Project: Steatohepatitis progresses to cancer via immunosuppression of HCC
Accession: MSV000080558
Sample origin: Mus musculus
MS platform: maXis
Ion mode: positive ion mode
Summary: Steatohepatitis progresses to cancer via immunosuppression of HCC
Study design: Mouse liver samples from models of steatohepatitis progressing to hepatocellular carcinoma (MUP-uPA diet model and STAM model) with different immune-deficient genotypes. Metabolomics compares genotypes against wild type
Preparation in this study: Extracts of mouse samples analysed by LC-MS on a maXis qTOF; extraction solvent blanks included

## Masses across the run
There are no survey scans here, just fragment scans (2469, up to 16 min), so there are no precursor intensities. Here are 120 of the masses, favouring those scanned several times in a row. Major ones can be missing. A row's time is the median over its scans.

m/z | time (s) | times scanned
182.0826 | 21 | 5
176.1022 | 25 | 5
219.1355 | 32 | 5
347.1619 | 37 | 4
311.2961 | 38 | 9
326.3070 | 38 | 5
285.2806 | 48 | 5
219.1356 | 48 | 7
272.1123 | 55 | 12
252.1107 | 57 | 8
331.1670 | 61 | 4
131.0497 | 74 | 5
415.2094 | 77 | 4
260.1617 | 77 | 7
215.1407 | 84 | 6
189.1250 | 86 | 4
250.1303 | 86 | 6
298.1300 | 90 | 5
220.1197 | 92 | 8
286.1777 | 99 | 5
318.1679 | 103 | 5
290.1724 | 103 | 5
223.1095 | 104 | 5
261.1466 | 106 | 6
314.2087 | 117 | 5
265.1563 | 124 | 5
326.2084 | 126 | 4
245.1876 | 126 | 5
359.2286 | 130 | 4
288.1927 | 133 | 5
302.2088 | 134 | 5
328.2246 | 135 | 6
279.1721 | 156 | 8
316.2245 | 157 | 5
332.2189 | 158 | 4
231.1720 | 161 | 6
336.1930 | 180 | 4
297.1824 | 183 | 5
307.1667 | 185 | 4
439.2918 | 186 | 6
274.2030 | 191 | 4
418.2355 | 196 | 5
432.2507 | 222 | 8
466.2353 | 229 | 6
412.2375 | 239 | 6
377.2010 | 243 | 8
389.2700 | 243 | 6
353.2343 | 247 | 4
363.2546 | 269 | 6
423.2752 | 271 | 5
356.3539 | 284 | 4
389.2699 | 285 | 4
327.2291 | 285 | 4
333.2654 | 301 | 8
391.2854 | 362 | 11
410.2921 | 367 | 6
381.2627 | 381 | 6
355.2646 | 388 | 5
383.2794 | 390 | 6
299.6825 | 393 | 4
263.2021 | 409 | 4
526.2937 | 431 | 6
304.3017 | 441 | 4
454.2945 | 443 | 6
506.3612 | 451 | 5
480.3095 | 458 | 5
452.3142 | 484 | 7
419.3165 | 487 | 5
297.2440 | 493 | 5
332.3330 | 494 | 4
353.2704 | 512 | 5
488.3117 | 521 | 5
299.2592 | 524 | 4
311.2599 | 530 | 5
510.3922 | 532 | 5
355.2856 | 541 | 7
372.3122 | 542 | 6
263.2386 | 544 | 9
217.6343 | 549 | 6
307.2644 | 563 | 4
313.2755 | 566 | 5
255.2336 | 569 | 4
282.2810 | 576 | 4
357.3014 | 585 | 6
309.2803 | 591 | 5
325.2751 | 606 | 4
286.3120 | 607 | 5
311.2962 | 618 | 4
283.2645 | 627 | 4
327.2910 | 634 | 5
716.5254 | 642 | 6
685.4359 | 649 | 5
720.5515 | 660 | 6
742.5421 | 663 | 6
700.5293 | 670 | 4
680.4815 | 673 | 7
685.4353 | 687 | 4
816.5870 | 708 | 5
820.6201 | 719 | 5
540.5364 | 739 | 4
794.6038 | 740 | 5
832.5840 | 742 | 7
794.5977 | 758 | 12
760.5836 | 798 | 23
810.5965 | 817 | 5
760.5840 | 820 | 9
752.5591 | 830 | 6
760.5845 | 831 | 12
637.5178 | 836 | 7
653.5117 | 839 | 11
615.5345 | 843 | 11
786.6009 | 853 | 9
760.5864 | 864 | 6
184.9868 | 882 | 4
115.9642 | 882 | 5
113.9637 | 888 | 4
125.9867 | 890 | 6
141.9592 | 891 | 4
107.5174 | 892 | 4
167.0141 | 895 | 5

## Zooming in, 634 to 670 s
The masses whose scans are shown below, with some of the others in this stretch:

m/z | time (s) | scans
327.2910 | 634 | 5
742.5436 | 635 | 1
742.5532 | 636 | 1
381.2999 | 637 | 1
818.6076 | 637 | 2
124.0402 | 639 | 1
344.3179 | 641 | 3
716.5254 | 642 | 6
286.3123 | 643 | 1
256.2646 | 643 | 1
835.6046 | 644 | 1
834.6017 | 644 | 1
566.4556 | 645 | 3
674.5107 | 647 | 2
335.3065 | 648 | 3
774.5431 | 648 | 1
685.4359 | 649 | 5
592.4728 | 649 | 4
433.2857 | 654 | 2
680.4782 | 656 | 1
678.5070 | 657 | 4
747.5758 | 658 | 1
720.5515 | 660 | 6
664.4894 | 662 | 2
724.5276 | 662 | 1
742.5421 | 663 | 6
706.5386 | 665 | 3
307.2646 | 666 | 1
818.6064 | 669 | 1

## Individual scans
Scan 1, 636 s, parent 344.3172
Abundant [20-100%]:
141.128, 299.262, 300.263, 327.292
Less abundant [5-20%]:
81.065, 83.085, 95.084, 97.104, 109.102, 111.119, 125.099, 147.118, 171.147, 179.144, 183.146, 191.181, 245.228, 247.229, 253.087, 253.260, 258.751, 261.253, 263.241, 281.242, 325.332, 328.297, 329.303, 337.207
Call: C20H42NO3+; most likely C20H38O3 as [M+NH4]+. No structure assigned. Estimated probability 0.94. Likely class: Fatty Acyls.
Fragment ions: 83.085 C6H11+; 109.102 C8H13+; 111.119 C8H15+; 141.128 C9H17O+; 147.118 C11H15+; 179.144 C12H19O+; 245.228 C18H29+; 247.229 C14H31O3+ loss of C6H11N; 299.262 C18H35O3+ loss of C2H7N; 327.292 C20H39O3+ loss of NH3
Candidates for C20H38O3 [M+NH4]+, with the chance of each: 15% ethyl 10-oxooctadecanoate, CCCCCCCCC(=O)CCCCCCCCC(=O)OCC; 85% something else

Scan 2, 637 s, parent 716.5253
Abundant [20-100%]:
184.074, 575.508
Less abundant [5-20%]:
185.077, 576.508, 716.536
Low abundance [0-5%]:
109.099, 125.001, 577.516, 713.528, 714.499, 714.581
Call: The ion is C39H75NO8P+. Estimated probability 1.00. Likely class: Glycerophospholipids.
Fragment ions: 125.001 C2H6O4P+; 575.508 C37H67O4+

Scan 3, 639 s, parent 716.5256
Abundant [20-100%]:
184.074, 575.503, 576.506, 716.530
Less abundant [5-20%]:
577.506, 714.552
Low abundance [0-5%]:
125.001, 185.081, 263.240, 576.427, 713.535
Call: The ion is C39H75NO8P+. Estimated probability 1.00. Likely class: Glycerophospholipids.
Fragment ions: 185.081 C9H13O4+; 575.503 C37H67O4+; 716.530 precursor

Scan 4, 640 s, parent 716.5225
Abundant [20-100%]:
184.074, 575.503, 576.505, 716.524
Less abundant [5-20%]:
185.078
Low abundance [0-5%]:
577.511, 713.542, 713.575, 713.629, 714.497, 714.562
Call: The ion is C39H75NO8P+. Estimated probability 1.00. Likely class: Glycerophospholipids.
Fragment ions: 575.503 C37H67O4+; 716.524 precursor

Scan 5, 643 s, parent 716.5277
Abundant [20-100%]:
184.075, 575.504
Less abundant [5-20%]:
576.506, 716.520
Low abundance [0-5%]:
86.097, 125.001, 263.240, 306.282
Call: The ion is C39H75NO8P+. Estimated probability 1.00. Likely class: Glycerophospholipids.
Fragment ions: 575.504 C37H67O4+; 716.520 precursor

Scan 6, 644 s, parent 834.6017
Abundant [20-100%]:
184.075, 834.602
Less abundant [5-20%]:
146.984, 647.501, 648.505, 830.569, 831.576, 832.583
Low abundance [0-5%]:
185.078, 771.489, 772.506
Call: Lipid PC 40:6 (C48H84NO8P, [M+H]+); chains and positions are not fixed. Estimated probability 0.93.
Fragment ions: 146.984 C4H4O4P+; 647.501 C36H72O7P+; 834.602 precursor

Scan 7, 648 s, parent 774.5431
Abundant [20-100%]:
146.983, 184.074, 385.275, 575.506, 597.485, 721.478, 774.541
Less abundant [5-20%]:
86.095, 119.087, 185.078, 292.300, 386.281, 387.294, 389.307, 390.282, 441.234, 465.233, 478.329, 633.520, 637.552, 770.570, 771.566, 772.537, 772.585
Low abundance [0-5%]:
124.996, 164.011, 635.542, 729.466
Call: The ion is C45H77NO7P+. Estimated probability 0.91. Likely class: Glycerophospholipids.
Fragment ions: 86.095 C5H12N+; 119.087 C9H11+; 146.983 C4H4O4P+; 164.011 C4H7NO4P+; 292.300 C20H38N+; 389.307 C25H41O3+; 390.282 C27H36NO+; 575.506 C37H67O4+; 635.542 C43H71O3+; 774.541 precursor

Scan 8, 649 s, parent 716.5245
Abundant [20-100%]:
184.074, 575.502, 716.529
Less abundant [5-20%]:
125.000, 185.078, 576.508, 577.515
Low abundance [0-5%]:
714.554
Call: The ion is C39H75NO8P+. Estimated probability 1.00. Likely class: Glycerophospholipids.
Fragment ions: 125.000 C2H6O4P+; 575.502 C37H67O4+; 576.508 C33H71NO4P+; 716.529 precursor

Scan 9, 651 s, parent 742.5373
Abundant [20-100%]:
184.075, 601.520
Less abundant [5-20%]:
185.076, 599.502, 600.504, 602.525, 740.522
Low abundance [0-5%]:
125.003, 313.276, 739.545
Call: The ion is C41H77NO8P+. Estimated probability 0.99. Likely class: Glycerophospholipids.
Fragment ions: 601.520 C39H69O4+

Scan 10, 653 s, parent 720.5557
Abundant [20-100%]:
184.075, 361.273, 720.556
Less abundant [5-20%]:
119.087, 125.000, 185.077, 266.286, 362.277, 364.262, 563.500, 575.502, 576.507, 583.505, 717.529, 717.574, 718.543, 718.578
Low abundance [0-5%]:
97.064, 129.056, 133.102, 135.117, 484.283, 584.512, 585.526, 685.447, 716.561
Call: [M+H]+ of PC 31:0, C39H78NO8P (rule-based lipid annotation). Sum composition; the individual chains are not resolved.
Fragment ions: 119.087 C9H11+; 125.000 C2H6O4P+; 266.286 C18H36N+; 361.273 C23H37O3+; 576.507 C33H71NO4P+; 584.512 C35H71NO3P+; 720.556 precursor

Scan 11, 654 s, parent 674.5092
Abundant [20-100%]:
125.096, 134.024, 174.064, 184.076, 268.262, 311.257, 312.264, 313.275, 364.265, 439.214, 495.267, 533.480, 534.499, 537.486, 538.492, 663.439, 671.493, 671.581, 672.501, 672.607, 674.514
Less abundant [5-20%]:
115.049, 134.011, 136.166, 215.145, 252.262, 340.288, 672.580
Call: By mass alone: 115.049 C4H7N2O2+. Tentative formulas, best first: C37H73NO7P+ 0.24. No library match.

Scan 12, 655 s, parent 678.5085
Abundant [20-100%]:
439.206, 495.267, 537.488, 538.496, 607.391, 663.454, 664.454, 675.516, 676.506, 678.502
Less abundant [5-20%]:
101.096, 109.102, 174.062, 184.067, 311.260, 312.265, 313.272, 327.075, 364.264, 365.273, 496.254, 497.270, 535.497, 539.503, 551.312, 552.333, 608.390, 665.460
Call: Fragments are those of a phosphatidylethanolamine. Mass fits PE 31:0, C36H72NO8P, as [M+H]+. Sum composition; the individual chains are not resolved.
Fragment ions: 101.096 C6H13O+; 109.102 C8H13+; 311.260 C19H35O3+; 313.272 C19H37O3+; 537.488 C34H65O4+; 539.503 C34H67O4+; 678.502 precursor

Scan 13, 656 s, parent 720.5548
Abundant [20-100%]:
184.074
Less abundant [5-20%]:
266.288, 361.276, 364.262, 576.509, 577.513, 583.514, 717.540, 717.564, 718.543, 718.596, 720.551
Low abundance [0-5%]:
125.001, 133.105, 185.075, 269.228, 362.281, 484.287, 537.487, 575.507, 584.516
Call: Lipid: PC 31:0 (C39H78NO8P, [M+H]+). Only the total of carbons and double bonds is known.
Fragment ions: 361.276 C23H37O3+; 576.509 C33H71NO4P+; 720.551 precursor

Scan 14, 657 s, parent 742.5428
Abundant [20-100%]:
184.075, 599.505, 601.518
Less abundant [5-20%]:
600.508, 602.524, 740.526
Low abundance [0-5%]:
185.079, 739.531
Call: The ion is C41H77NO8P+. Estimated probability 0.99. Likely class: Glycerophospholipids.
Fragment ions: 599.505 C39H67O4+; 600.508 C35H71NO4P+; 601.518 C39H69O4+

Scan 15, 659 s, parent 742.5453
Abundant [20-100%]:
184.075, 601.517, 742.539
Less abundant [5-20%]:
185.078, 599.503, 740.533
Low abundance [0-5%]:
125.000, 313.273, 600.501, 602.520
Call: Tentative composition C41H77NO8P+.
Fragment ions: 125.000 C2H6O4P+; 313.273 C19H37O3+; 599.503 C39H67O4+; 601.517 C39H69O4+

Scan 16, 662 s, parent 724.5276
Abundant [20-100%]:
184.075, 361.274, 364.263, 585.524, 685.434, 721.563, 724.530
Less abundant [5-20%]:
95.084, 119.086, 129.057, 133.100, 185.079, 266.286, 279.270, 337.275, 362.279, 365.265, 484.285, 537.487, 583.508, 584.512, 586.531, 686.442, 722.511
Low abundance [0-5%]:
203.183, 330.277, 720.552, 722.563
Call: The ion is C41H75NO7P+. Estimated probability 0.99. Likely class: Glycerophospholipids.
Fragment ions: 95.084 C7H11+; 119.086 C9H11+; 266.286 C18H36N+; 279.270 C19H35O+; 337.275 C21H37O3+; 361.274 C23H37O3+; 484.285 C25H43NO6P+; 537.487 C34H65O4+; 583.508 C39H67O3+; 585.524 C39H69O3+; 724.530 precursor

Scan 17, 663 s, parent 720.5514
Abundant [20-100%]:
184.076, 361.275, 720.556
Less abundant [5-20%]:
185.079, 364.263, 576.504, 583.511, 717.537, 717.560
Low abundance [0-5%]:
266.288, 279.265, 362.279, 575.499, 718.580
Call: PC 31:0, C39H78NO8P, [M+H]+; phosphatidylcholine by its class-specific fragments. Sum composition; the individual chains are not resolved.
Fragment ions: 361.275 C23H37O3+; 720.556 precursor

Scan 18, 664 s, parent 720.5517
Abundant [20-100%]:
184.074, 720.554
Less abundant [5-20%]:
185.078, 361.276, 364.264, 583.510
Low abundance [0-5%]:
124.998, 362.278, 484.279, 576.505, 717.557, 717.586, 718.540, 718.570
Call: PC 31:0, C39H78NO8P, [M+H]+; phosphatidylcholine by its class-specific fragments. Sum composition; the individual chains are not resolved.
Fragment ions: 361.276 C23H37O3+; 720.554 precursor

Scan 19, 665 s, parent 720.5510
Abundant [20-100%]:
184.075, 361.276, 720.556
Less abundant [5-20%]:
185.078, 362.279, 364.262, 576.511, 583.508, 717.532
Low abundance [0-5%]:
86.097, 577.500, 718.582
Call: [M+H]+ of PC 31:0, C39H78NO8P (rule-based lipid annotation).
Fragment ions: 361.276 C23H37O3+; 576.511 C33H71NO4P+; 720.556 precursor

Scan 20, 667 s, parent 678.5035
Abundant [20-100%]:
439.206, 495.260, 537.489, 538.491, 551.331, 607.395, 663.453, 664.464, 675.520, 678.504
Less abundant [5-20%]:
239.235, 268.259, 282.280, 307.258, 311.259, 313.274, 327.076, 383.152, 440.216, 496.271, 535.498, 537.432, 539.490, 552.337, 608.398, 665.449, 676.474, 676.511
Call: Tentative composition C36H73NO8P+. This scan alone may not settle the call. Some main peaks are unassigned, so the spectrum may be mixed.

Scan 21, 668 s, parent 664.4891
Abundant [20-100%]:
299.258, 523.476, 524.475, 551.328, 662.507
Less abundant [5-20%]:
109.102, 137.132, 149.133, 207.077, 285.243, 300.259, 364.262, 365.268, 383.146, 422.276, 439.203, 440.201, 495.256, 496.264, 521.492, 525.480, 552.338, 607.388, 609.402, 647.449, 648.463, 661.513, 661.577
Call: [M+H]+ of PE 30:0, C35H70NO8P (rule-based lipid annotation). Sum composition; the individual chains are not resolved.
Fragment ions: 109.102 C8H13+; 137.132 C10H17+; 149.133 C11H17+; 207.077 C8H16O4P+; 285.243 C17H33O3+; 299.258 C18H35O3+; 365.268 C22H37O4+; 521.492 C34H65O3+; 523.476 C33H63O4+; 648.463 C34H67NO8P+ loss of CH4

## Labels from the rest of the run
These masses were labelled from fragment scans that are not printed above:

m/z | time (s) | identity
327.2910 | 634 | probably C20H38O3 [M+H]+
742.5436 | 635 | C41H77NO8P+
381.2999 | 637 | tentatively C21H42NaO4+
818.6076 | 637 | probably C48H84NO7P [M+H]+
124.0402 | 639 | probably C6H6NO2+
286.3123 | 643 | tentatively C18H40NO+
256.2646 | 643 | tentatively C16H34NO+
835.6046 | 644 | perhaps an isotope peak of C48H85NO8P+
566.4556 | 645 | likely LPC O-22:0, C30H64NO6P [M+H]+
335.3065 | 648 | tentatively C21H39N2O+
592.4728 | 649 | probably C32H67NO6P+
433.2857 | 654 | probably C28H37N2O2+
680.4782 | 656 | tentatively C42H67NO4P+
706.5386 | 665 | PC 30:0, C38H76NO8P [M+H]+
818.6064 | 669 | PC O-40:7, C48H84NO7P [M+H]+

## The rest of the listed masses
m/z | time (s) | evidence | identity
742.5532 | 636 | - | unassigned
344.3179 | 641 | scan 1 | probably C20H38O3 [M+NH4]+
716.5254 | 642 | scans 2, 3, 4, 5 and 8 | C39H75NO8P+
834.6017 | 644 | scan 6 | PC 40:6, C48H84NO8P [M+H]+
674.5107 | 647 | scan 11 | unassigned
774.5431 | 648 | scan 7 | C45H77NO7P+
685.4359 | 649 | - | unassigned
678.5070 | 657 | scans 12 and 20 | PE 31:0, C36H72NO8P [M+H]+
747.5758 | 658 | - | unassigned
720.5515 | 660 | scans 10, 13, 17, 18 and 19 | PC 31:0, C39H78NO8P [M+H]+
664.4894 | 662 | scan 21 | PE 30:0, C35H70NO8P [M+H]+
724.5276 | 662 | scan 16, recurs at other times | C41H75NO7P+ (perhaps background, or a peak's tail)
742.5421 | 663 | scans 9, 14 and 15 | C41H77NO8P+
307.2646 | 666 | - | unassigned